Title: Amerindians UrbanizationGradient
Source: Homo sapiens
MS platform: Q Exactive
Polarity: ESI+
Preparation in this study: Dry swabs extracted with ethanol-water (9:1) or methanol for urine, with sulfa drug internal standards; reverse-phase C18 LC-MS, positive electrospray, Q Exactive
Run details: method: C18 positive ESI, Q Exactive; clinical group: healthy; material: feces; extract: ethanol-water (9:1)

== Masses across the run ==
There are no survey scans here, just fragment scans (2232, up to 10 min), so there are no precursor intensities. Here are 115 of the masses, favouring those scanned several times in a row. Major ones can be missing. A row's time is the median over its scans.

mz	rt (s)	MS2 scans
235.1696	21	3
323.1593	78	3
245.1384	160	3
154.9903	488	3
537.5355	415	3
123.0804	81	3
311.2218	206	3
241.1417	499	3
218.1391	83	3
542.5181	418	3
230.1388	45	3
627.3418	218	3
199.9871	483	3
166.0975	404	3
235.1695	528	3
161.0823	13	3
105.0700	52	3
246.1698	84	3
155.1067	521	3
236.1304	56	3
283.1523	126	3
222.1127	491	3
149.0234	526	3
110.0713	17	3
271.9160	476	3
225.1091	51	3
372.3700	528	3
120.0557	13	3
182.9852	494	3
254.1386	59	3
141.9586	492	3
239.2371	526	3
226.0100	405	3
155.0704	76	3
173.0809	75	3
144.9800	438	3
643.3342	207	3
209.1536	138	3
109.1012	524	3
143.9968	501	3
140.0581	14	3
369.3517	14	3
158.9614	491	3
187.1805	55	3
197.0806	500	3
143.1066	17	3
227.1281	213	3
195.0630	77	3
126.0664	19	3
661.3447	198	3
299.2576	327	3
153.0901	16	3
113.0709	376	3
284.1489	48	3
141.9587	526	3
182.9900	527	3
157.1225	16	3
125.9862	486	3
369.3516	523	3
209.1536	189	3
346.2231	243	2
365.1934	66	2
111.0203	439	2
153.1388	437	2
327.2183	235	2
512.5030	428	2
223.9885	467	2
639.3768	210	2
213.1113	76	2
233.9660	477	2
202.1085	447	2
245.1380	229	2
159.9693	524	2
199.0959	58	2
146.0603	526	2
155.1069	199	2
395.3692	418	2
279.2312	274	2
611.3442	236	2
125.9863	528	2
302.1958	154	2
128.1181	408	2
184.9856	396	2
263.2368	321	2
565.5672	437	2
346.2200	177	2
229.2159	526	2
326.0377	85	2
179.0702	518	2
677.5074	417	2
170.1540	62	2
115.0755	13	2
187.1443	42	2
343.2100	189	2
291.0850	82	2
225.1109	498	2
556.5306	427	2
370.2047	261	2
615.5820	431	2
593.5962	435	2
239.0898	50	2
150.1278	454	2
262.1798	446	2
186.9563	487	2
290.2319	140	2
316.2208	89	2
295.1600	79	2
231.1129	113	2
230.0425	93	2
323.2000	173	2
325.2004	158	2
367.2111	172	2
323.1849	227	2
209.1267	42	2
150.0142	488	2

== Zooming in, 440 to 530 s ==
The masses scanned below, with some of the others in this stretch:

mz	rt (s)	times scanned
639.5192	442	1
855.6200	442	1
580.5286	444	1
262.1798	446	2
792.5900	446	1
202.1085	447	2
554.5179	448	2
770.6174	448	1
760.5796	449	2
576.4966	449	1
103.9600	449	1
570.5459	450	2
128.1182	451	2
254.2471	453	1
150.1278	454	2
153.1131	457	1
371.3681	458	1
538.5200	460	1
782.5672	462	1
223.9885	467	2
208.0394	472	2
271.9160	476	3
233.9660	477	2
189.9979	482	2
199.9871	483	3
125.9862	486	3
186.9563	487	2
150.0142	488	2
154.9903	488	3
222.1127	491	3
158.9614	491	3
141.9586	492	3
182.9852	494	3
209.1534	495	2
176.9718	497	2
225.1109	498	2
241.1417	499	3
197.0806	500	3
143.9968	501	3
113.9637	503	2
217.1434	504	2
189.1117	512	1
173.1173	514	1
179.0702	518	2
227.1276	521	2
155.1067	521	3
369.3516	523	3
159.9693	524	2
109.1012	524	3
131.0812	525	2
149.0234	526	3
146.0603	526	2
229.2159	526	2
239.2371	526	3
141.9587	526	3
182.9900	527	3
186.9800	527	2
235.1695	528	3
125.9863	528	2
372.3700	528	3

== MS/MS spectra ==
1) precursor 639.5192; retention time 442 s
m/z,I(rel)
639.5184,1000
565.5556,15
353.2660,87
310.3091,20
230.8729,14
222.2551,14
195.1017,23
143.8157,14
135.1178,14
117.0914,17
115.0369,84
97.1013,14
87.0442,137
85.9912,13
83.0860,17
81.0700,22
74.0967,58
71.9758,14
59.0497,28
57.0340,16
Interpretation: By mass alone: 135.1178 C10H15+, 97.1013 C7H13+, 87.0442 C4H7O2+, 83.0860 C6H11+, 81.0700 C6H9+, 74.0967 C4H12N+, 59.0497 C3H7O+, 57.0340 C3H5O+.

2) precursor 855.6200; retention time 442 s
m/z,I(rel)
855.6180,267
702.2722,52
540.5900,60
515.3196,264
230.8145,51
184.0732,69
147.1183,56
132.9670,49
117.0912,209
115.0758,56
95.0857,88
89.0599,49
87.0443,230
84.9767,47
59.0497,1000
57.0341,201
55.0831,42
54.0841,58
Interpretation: By mass alone: 95.0857 C7H11+, 87.0443 C4H7O2+, 59.0497 C3H7O+, 57.0341 C3H5O+.

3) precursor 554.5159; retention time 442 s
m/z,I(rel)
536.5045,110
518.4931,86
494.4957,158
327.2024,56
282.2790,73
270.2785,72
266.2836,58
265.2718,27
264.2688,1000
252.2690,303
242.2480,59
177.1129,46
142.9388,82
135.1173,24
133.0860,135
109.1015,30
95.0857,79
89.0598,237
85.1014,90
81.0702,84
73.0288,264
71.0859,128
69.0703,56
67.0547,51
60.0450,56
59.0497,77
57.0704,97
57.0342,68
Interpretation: Ion C34H68NO4+, likely [M+H]+ of C34H67NO4; structure open. Likely class: Sphingolipids.
Peak assignments:
m/z 536.5045 C34H66NO3+
m/z 518.4931 C34H64NO2+
m/z 494.4957 C32H64NO2+
m/z 282.2790 C18H36NO+
m/z 270.2785 C17H36NO+
m/z 266.2836 C18H36N+
m/z 264.2688 C18H34N+
m/z 252.2690 C17H34N+
m/z 242.2480 C15H32NO+
m/z 95.0857 C7H11+
m/z 85.1014 C6H13+
m/z 81.0702 C6H9+
m/z 73.0288 C3H5O2+
m/z 71.0859 C5H11+
m/z 69.0703 C5H9+
m/z 67.0547 C5H7+
m/z 60.0450 C2H6NO+
m/z 59.0497 C3H7O+
m/z 57.0704 C4H9+
m/z 57.0342 C3H5O+

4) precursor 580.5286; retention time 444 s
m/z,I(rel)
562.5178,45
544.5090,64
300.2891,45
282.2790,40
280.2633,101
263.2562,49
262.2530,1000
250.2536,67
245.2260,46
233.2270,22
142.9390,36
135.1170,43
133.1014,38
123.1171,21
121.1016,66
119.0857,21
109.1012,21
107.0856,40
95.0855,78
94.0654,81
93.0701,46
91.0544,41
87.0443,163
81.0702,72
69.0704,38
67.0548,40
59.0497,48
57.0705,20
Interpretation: Ion C36H70NO4+, likely [M+H]+ of C36H69NO4; structure open.
Peak assignments:
m/z 562.5178 C36H68NO3+
m/z 544.5090 C36H66NO2+
m/z 300.2891 C18H38NO2+
m/z 282.2790 C18H36NO+
m/z 280.2633 C18H34NO+
m/z 262.2530 C18H32N+
m/z 250.2536 C17H32N+
m/z 245.2260 C18H29+
m/z 135.1170 C10H15+
m/z 107.0856 C8H11+
m/z 95.0855 C7H11+
m/z 94.0654 C6H8N+
m/z 93.0701 C7H9+
m/z 91.0544 C7H7+
m/z 87.0443 C4H7O2+
m/z 81.0702 C6H9+
m/z 67.0548 C5H7+
m/z 59.0497 C3H7O+

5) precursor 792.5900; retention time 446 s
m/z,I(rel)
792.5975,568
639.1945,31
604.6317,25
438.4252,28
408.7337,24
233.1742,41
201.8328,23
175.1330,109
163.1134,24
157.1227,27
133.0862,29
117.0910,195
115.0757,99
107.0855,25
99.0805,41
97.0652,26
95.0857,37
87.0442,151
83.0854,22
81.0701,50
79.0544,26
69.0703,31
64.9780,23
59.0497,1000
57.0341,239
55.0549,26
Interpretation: Ion formula C46H83NO7P+; adduct and structure open. Likely class: Glycerophospholipids. This scan alone may not settle the call.
Peak assignments:
m/z 792.5975 C46H83NO7P+ precursor
m/z 233.1742 C12H25O4+
m/z 175.1330 C9H19O3+
m/z 117.0910 C6H13O2+
m/z 115.0757 C6H11O2+
m/z 99.0805 C6H11O+
m/z 87.0442 C4H7O2+
m/z 81.0701 C6H9+
m/z 59.0497 C3H7O+
m/z 57.0341 C3H5O+

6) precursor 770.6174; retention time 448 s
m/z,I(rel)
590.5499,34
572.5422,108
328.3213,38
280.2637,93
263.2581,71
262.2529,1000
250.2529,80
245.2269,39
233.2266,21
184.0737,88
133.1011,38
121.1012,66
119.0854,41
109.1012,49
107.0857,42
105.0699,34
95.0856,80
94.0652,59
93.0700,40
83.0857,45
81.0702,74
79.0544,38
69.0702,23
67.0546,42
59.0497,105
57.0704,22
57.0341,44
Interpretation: Ion C44H84NO9+, likely [M+H]+ of C44H83NO9; structure open. Likely class: Sphingolipids.
Peak assignments:
m/z 572.5422 C38H70NO2+
m/z 280.2637 C18H34NO+
m/z 262.2529 C18H32N+
m/z 250.2529 C17H32N+
m/z 119.0854 C9H11+
m/z 109.1012 C8H13+
m/z 107.0857 C8H11+
m/z 95.0856 C7H11+
m/z 94.0652 C6H8N+
m/z 83.0857 C6H11+
m/z 81.0702 C6H9+
m/z 67.0546 C5H7+
m/z 59.0497 C3H7O+
m/z 57.0341 C3H5O+

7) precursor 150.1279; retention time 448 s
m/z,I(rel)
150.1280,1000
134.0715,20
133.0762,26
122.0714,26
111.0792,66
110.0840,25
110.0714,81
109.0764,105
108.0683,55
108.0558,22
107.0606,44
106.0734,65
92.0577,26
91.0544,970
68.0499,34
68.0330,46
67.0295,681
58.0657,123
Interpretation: Ion formula C10H16N+; adduct and structure open. Likely class: Benzene and substituted derivatives.
Peak assignments:
m/z 150.1280 C10H16N+ precursor
m/z 91.0544 C7H7+
m/z 58.0657 C3H8N+

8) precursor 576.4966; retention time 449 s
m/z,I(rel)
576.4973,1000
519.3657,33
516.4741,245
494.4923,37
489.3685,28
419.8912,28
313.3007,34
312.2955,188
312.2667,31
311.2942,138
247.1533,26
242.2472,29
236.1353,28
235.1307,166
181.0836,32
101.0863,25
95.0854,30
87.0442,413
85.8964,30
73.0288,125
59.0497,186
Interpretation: Appears at about the same time as scan 3, and the two masses fit one molecule, C34H67NO4, as [M+H]+ there and [M+Na]+ here. So this ion is probably C34H67NNaO4+.
Peak assignments:
m/z 576.4973 C34H67NNaO4+ precursor
m/z 516.4741 C32H63NNaO2+
m/z 494.4923 C32H64NO2+
m/z 311.2942 C20H39O2+
m/z 242.2472 C15H32NO+
m/z 235.1307 C12H20NaO3+
m/z 181.0836 C8H14NaO3+
m/z 95.0854 C7H11+
m/z 87.0442 C4H7O2+
m/z 73.0288 C3H5O2+
m/z 59.0497 C3H7O+

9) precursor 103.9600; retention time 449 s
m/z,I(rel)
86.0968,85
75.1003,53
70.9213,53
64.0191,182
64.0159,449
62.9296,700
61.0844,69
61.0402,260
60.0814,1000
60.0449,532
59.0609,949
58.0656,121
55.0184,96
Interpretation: Unknown.

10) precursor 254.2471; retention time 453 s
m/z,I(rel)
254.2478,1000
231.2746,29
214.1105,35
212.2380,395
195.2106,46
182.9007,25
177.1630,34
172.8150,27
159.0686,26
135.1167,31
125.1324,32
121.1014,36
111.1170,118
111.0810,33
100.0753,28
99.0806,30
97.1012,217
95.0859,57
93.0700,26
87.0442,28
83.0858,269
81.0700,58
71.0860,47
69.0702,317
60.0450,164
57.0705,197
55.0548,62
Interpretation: Ion C16H32NO+, likely [M+H]+ of C16H31NO; structure open.
Peak assignments:
m/z 254.2478 C16H32NO+ precursor
m/z 212.2380 C14H30N+
m/z 195.2106 C14H27+
m/z 177.1630 C13H21+
m/z 135.1167 C10H15+
m/z 125.1324 C9H17+
m/z 111.1170 C8H15+
m/z 111.0810 C7H11O+
m/z 100.0753 C5H10NO+
m/z 99.0806 C6H11O+
m/z 97.1012 C7H13+
m/z 95.0859 C7H11+
m/z 93.0700 C7H9+
m/z 83.0858 C6H11+
m/z 81.0700 C6H9+
m/z 71.0860 C5H11+
m/z 69.0702 C5H9+
m/z 60.0450 C2H6NO+
m/z 57.0705 C4H9+
m/z 55.0548 C4H7+

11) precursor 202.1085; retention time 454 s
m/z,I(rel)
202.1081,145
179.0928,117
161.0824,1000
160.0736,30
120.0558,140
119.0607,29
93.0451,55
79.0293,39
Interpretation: Ion formula C10H12N5+; adduct and structure open.
Peak assignments:
m/z 202.1081 C10H12N5+ precursor
m/z 161.0824 C8H9N4+
m/z 120.0558 C6H6N3+
m/z 93.0451 C5H5N2+

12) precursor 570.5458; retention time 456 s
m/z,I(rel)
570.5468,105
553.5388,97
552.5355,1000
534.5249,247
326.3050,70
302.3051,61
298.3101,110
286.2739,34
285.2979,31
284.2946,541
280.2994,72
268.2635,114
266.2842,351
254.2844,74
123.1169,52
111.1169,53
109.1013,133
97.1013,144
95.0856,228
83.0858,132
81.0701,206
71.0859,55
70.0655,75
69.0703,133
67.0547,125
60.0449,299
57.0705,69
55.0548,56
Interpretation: Ion C35H72NO4+, likely [M+H]+ of C35H71NO4; structure open. Likely class: Sphingolipids.
Peak assignments:
m/z 570.5468 C35H72NO4+ precursor
m/z 552.5355 C35H70NO3+
m/z 534.5249 C35H68NO2+
m/z 326.3050 C20H40NO2+
m/z 302.3051 C18H40NO2+
m/z 298.3101 C19H40NO+
m/z 284.2946 C18H38NO+
m/z 280.2994 C19H38N+
m/z 268.2635 C17H34NO+
m/z 266.2842 C18H36N+
m/z 254.2844 C17H36N+
m/z 123.1169 C9H15+
m/z 111.1169 C8H15+
m/z 109.1013 C8H13+
m/z 97.1013 C7H13+
m/z 95.0856 C7H11+
m/z 83.0858 C6H11+
m/z 81.0701 C6H9+
m/z 71.0859 C5H11+
m/z 70.0655 C4H8N+
m/z 69.0703 C5H9+
m/z 67.0547 C5H7+
m/z 60.0449 C2H6NO+
m/z 57.0705 C4H9+
m/z 55.0548 C4H7+

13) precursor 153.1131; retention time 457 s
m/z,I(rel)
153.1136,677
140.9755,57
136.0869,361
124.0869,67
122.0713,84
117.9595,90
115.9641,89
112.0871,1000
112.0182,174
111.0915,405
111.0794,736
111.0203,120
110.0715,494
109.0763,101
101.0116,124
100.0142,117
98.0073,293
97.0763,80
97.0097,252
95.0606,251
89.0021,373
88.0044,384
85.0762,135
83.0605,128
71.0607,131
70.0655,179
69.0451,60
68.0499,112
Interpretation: Ion formula C7H13N4+; adduct and structure open.
Peak assignments:
m/z 153.1136 C7H13N4+ precursor
m/z 136.0869 C7H10N3+
m/z 124.0869 C6H10N3+
m/z 122.0713 C6H8N3+
m/z 112.0871 C5H10N3+
m/z 111.0915 C6H11N2+
m/z 110.0715 C5H8N3+
m/z 109.0763 C6H9N2+
m/z 97.0763 C5H9N2+
m/z 95.0606 C5H7N2+
m/z 85.0762 C4H9N2+
m/z 83.0605 C4H7N2+
m/z 71.0607 C3H7N2+
m/z 70.0655 C4H8N+
m/z 69.0451 C3H5N2+
m/z 68.0499 C4H6N+

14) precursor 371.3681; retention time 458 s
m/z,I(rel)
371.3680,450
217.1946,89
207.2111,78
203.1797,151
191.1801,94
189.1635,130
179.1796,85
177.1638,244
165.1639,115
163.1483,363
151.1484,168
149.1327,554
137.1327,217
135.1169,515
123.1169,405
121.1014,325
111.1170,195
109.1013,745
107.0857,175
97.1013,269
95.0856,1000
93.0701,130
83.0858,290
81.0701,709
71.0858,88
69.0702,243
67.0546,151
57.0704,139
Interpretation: Ion formula C27H47+; adduct and structure open. Likely class: Steroids and steroid derivatives.
Peak assignments:
m/z 371.3680 C27H47+ precursor
m/z 217.1946 C16H25+
m/z 207.2111 C15H27+
m/z 203.1797 C15H23+
m/z 191.1801 C14H23+
m/z 189.1635 C14H21+
m/z 179.1796 C13H23+
m/z 177.1638 C13H21+
m/z 165.1639 C12H21+
m/z 163.1483 C12H19+
m/z 151.1484 C11H19+
m/z 149.1327 C11H17+
m/z 137.1327 C10H17+
m/z 135.1169 C10H15+
m/z 123.1169 C9H15+
m/z 111.1170 C8H15+
m/z 109.1013 C8H13+
m/z 107.0857 C8H11+
m/z 97.1013 C7H13+
m/z 95.0856 C7H11+
m/z 93.0701 C7H9+
m/z 83.0858 C6H11+
m/z 81.0701 C6H9+
m/z 71.0858 C5H11+
m/z 69.0702 C5H9+
m/z 67.0546 C5H7+
m/z 57.0704 C4H9+

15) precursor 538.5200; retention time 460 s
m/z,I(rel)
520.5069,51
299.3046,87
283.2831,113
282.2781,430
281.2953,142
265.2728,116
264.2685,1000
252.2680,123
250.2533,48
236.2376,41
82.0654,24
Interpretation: Cer 18:1;O2/16:0, C34H67NO3, [M+H]+; ceramide by its class-specific fragments.
Peak assignments:
m/z 520.5069 C34H66NO2+
m/z 282.2781 C18H36NO+
m/z 264.2685 C18H34N+
m/z 252.2680 C17H34N+
m/z 250.2533 C17H32N+
m/z 236.2376 C16H30N+

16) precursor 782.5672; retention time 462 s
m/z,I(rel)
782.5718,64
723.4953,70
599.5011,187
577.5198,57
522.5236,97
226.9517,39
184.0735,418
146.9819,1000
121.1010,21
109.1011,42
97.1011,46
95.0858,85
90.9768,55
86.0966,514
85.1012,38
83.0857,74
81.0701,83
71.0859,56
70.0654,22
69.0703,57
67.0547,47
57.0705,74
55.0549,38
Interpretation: Tentative composition C42H82NNaO8P+. Likely class: Glycerophospholipids.
Peak assignments:
m/z 782.5718 C42H82NNaO8P+ precursor
m/z 723.4953 C39H73NaO8P+
m/z 522.5236 C34H68NO2+
m/z 146.9819 C2H5NaO4P+
m/z 109.1011 C8H13+
m/z 97.1011 C7H13+
m/z 95.0858 C7H11+
m/z 86.0966 C5H12N+
m/z 83.0857 C6H11+
m/z 81.0701 C6H9+
m/z 71.0859 C5H11+
m/z 69.0703 C5H9+
m/z 67.0547 C5H7+
m/z 57.0705 C4H9+

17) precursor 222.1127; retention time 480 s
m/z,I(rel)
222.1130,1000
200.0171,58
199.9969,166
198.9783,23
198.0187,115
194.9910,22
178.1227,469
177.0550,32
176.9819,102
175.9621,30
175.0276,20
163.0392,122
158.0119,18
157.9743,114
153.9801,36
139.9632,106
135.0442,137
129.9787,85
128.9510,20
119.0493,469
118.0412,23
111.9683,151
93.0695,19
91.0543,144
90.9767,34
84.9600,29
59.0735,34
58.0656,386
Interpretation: Ion formula C12H16NO3+; adduct and structure open.
Structure candidates for C12H16NO3 [M]+, most likely first:
C[N+](C)(C)CC(=O)c1ccc(C(=O)O)cc1 (in silico) 0.10
C[N+](C)(C)C(C(=O)O)C(=O)c1ccccc1 (in silico) 0.10
other 0.80
Peak assignments:
m/z 222.1130 C12H16NO3+ precursor
m/z 178.1227 C11H16NO+
m/z 177.0550 C10H9O3+
m/z 163.0392 C9H7O3+
m/z 135.0442 C8H7O2+
m/z 119.0493 C8H7O+
m/z 91.0543 C7H7+
m/z 58.0656 C3H8N+

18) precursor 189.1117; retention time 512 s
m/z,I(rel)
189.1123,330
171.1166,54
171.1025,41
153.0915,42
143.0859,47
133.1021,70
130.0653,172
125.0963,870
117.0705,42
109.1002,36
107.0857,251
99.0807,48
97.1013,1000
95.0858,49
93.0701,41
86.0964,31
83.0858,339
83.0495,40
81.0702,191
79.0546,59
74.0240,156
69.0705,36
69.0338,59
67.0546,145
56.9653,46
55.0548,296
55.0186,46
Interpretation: Ion C9H17O4+, likely [M+H]+ of C9H16O4; structure open. Likely class: Fatty Acyls.
Structure candidates for C9H16O4 [M+H]+, most likely first:
Azelaic acid, O=C(O)CCCCCCCC(=O)O 0.25
3-ethylheptanedioic acid, CCC(CCCC(=O)O)CC(=O)O 0.03
3,4-dimethylheptanedioic acid, CC(CCC(=O)O)C(C)CC(=O)O 0.03
other 0.69
Peak assignments:
m/z 189.1123 C9H17O4+ precursor
m/z 171.1025 C9H15O3+
m/z 153.0915 C9H13O2+
m/z 125.0963 C8H13O+
m/z 117.0705 C9H9+
m/z 107.0857 C8H11+
m/z 99.0807 C6H11O+
m/z 97.1013 C7H13+
m/z 95.0858 C7H11+
m/z 93.0701 C7H9+
m/z 83.0858 C6H11+
m/z 83.0495 C5H7O+
m/z 81.0702 C6H9+
m/z 79.0546 C6H7+
m/z 69.0338 C4H5O+
m/z 67.0546 C5H7+
m/z 55.0548 C4H7+
m/z 55.0186 C3H3O+

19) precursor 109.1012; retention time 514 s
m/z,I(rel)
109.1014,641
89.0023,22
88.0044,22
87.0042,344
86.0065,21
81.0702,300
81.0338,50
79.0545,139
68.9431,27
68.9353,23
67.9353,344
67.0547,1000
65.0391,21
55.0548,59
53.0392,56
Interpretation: Ion formula C8H13+; adduct and structure open.
Structure candidates for C8H12 [M+H]+, most likely first:
4-Vinylcyclohexene, C=CC1CC=CCC1 0.06
1,3-Octadiene, C1=CCCCCC=C1 0.04
other 0.90
Peak assignments:
m/z 109.1014 C8H13+ precursor
m/z 81.0702 C6H9+
m/z 79.0545 C6H7+
m/z 67.0547 C5H7+
m/z 55.0548 C4H7+
m/z 53.0392 C4H5+

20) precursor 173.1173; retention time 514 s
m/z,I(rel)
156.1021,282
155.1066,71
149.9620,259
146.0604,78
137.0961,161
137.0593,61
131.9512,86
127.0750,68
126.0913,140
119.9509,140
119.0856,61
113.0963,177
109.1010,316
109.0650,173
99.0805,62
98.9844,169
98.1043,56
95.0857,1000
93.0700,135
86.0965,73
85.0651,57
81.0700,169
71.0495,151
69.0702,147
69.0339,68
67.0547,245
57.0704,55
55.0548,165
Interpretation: Ion C9H17O3+, likely [M+H]+ of C9H16O3; structure open.
Peak assignments:
m/z 155.1066 C9H15O2+
m/z 137.0961 C9H13O+
m/z 127.0750 C7H11O2+
m/z 119.0856 C9H11+
m/z 113.0963 C7H13O+
m/z 109.1010 C8H13+
m/z 109.0650 C7H9O+
m/z 99.0805 C6H11O+
m/z 95.0857 C7H11+
m/z 93.0700 C7H9+
m/z 85.0651 C5H9O+
m/z 81.0700 C6H9+
m/z 71.0495 C4H7O+
m/z 69.0702 C5H9+
m/z 69.0339 C4H5O+
m/z 67.0547 C5H7+
m/z 57.0704 C4H9+
m/z 55.0548 C4H7+

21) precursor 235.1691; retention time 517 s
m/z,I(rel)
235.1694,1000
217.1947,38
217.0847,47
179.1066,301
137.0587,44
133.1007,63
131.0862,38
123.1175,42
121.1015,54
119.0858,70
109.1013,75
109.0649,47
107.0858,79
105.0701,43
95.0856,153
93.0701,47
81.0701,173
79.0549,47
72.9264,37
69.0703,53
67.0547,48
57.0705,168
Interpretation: Ion C15H23O2+, likely [M+H]+ of C15H22O2; structure open.
Structure candidates for C15H22O2 [M+H]+, most likely first:
3,5-Ditert-butyl-4-hydroxybenzaldehyde, CC(C)(C)c1cc(C=O)cc(C(C)(C)C)c1O 0.11
3,5-Di-tert-butylsalicylaldehyde, CC(C)(C)c1cc(C=O)c(O)c(C(C)(C)C)c1 0.11
3,5-Di-tert-butylbenzoic acid, CC(C)(C)c1cc(C(=O)O)cc(C(C)(C)C)c1 0.04
other 0.74
Peak assignments:
m/z 235.1694 C15H23O2+ precursor
m/z 179.1066 C11H15O2+
m/z 133.1007 C10H13+
m/z 131.0862 C10H11+
m/z 123.1175 C9H15+
m/z 119.0858 C9H11+
m/z 109.1013 C8H13+
m/z 109.0649 C7H9O+
m/z 107.0858 C8H11+
m/z 105.0701 C8H9+
m/z 95.0856 C7H11+
m/z 93.0701 C7H9+
m/z 81.0701 C6H9+
m/z 79.0549 C6H7+
m/z 69.0703 C5H9+
m/z 67.0547 C5H7+
m/z 57.0705 C4H9+

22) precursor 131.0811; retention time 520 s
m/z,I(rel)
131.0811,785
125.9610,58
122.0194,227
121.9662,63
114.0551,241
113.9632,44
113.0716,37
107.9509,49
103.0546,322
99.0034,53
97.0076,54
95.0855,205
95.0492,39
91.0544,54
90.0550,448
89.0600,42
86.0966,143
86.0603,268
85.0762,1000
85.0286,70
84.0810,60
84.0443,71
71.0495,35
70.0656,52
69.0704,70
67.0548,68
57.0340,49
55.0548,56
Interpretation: Ion formula C5H11N2O2+; adduct and structure open. Likely class: Carboxylic acids and derivatives.
Peak assignments:
m/z 131.0811 C5H11N2O2+ precursor
m/z 114.0551 C5H8NO2+
m/z 90.0550 C3H8NO2+
m/z 89.0600 C4H9O2+
m/z 86.0603 C4H8NO+
m/z 85.0762 C4H9N2+
m/z 85.0286 C4H5O2+
m/z 84.0443 C4H6NO+
m/z 70.0656 C4H8N+
m/z 57.0340 C3H5O+
m/z 55.0548 C4H7+

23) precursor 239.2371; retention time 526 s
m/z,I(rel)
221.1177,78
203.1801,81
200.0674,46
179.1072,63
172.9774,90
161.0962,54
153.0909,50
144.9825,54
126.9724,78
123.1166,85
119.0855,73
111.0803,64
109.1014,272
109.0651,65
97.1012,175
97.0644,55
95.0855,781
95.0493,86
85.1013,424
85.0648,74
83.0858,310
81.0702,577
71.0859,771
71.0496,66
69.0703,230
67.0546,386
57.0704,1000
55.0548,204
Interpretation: Ion formula C16H31O+; adduct and structure open. Likely class: Fatty Acyls.
Peak assignments:
m/z 123.1166 C9H15+
m/z 111.0803 C7H11O+
m/z 109.1014 C8H13+
m/z 97.1012 C7H13+
m/z 97.0644 C6H9O+
m/z 95.0855 C7H11+
m/z 85.1013 C6H13+
m/z 85.0648 C5H9O+
m/z 83.0858 C6H11+
m/z 81.0702 C6H9+
m/z 71.0859 C5H11+
m/z 71.0496 C4H7O+
m/z 69.0703 C5H9+
m/z 67.0546 C5H7+
m/z 57.0704 C4H9+
m/z 55.0548 C4H7+

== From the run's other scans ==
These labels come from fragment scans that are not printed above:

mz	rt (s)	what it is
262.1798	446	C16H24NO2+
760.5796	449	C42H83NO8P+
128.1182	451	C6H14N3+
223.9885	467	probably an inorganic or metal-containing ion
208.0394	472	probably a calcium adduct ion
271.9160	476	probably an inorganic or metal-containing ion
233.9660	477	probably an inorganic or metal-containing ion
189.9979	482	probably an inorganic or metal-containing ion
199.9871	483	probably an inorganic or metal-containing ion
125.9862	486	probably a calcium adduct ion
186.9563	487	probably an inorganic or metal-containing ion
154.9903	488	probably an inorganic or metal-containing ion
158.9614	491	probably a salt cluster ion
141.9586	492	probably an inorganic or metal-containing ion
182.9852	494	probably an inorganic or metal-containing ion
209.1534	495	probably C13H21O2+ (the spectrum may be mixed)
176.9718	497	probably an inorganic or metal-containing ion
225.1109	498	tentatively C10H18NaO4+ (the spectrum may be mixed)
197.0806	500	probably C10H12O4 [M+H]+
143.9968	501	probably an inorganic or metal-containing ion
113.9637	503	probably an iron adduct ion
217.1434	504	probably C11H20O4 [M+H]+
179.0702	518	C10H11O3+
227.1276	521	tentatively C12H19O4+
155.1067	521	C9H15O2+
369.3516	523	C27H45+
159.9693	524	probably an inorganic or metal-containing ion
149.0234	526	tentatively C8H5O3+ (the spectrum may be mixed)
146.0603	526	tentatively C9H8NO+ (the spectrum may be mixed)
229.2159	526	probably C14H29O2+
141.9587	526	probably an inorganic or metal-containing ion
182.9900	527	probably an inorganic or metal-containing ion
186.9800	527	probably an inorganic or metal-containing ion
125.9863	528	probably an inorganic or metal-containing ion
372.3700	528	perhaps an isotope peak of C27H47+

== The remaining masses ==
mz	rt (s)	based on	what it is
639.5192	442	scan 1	not assigned
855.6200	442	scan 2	not assigned
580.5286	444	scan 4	probably C36H69NO4 [M+H]+
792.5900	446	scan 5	probably C46H83NO7P+
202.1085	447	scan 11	C10H12N5+
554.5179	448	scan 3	probably C34H67NO4 [M+H]+
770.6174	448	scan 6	probably C44H83NO9 [M+H]+
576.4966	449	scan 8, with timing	probably [M+Na]+ of the molecule that gives 554.5179 (C34H67NO4)
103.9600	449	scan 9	not assigned
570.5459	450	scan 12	probably C35H71NO4 [M+H]+
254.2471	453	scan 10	probably C16H31NO [M+H]+
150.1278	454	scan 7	C10H16N+
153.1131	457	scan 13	C7H13N4+
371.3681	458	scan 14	C27H47+
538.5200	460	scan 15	Cer 18:1;O2/16:0, C34H67NO3 [M+H]+
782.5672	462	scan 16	tentatively C42H82NNaO8P+
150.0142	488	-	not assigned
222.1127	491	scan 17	C12H16NO3+
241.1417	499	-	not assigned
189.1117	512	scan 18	probably C9H16O4 [M+H]+
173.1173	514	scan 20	probably C9H16O3 [M+H]+
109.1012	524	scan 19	C8H13+
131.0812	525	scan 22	C5H11N2O2+
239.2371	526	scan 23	C16H31O+
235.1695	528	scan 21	probably C15H22O2 [M+H]+

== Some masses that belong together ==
- At 448 s, 2 masses probably come from one molecule, C34H67NO4: 554.5179 [M+H]+ and 576.4966 [M+Na]+.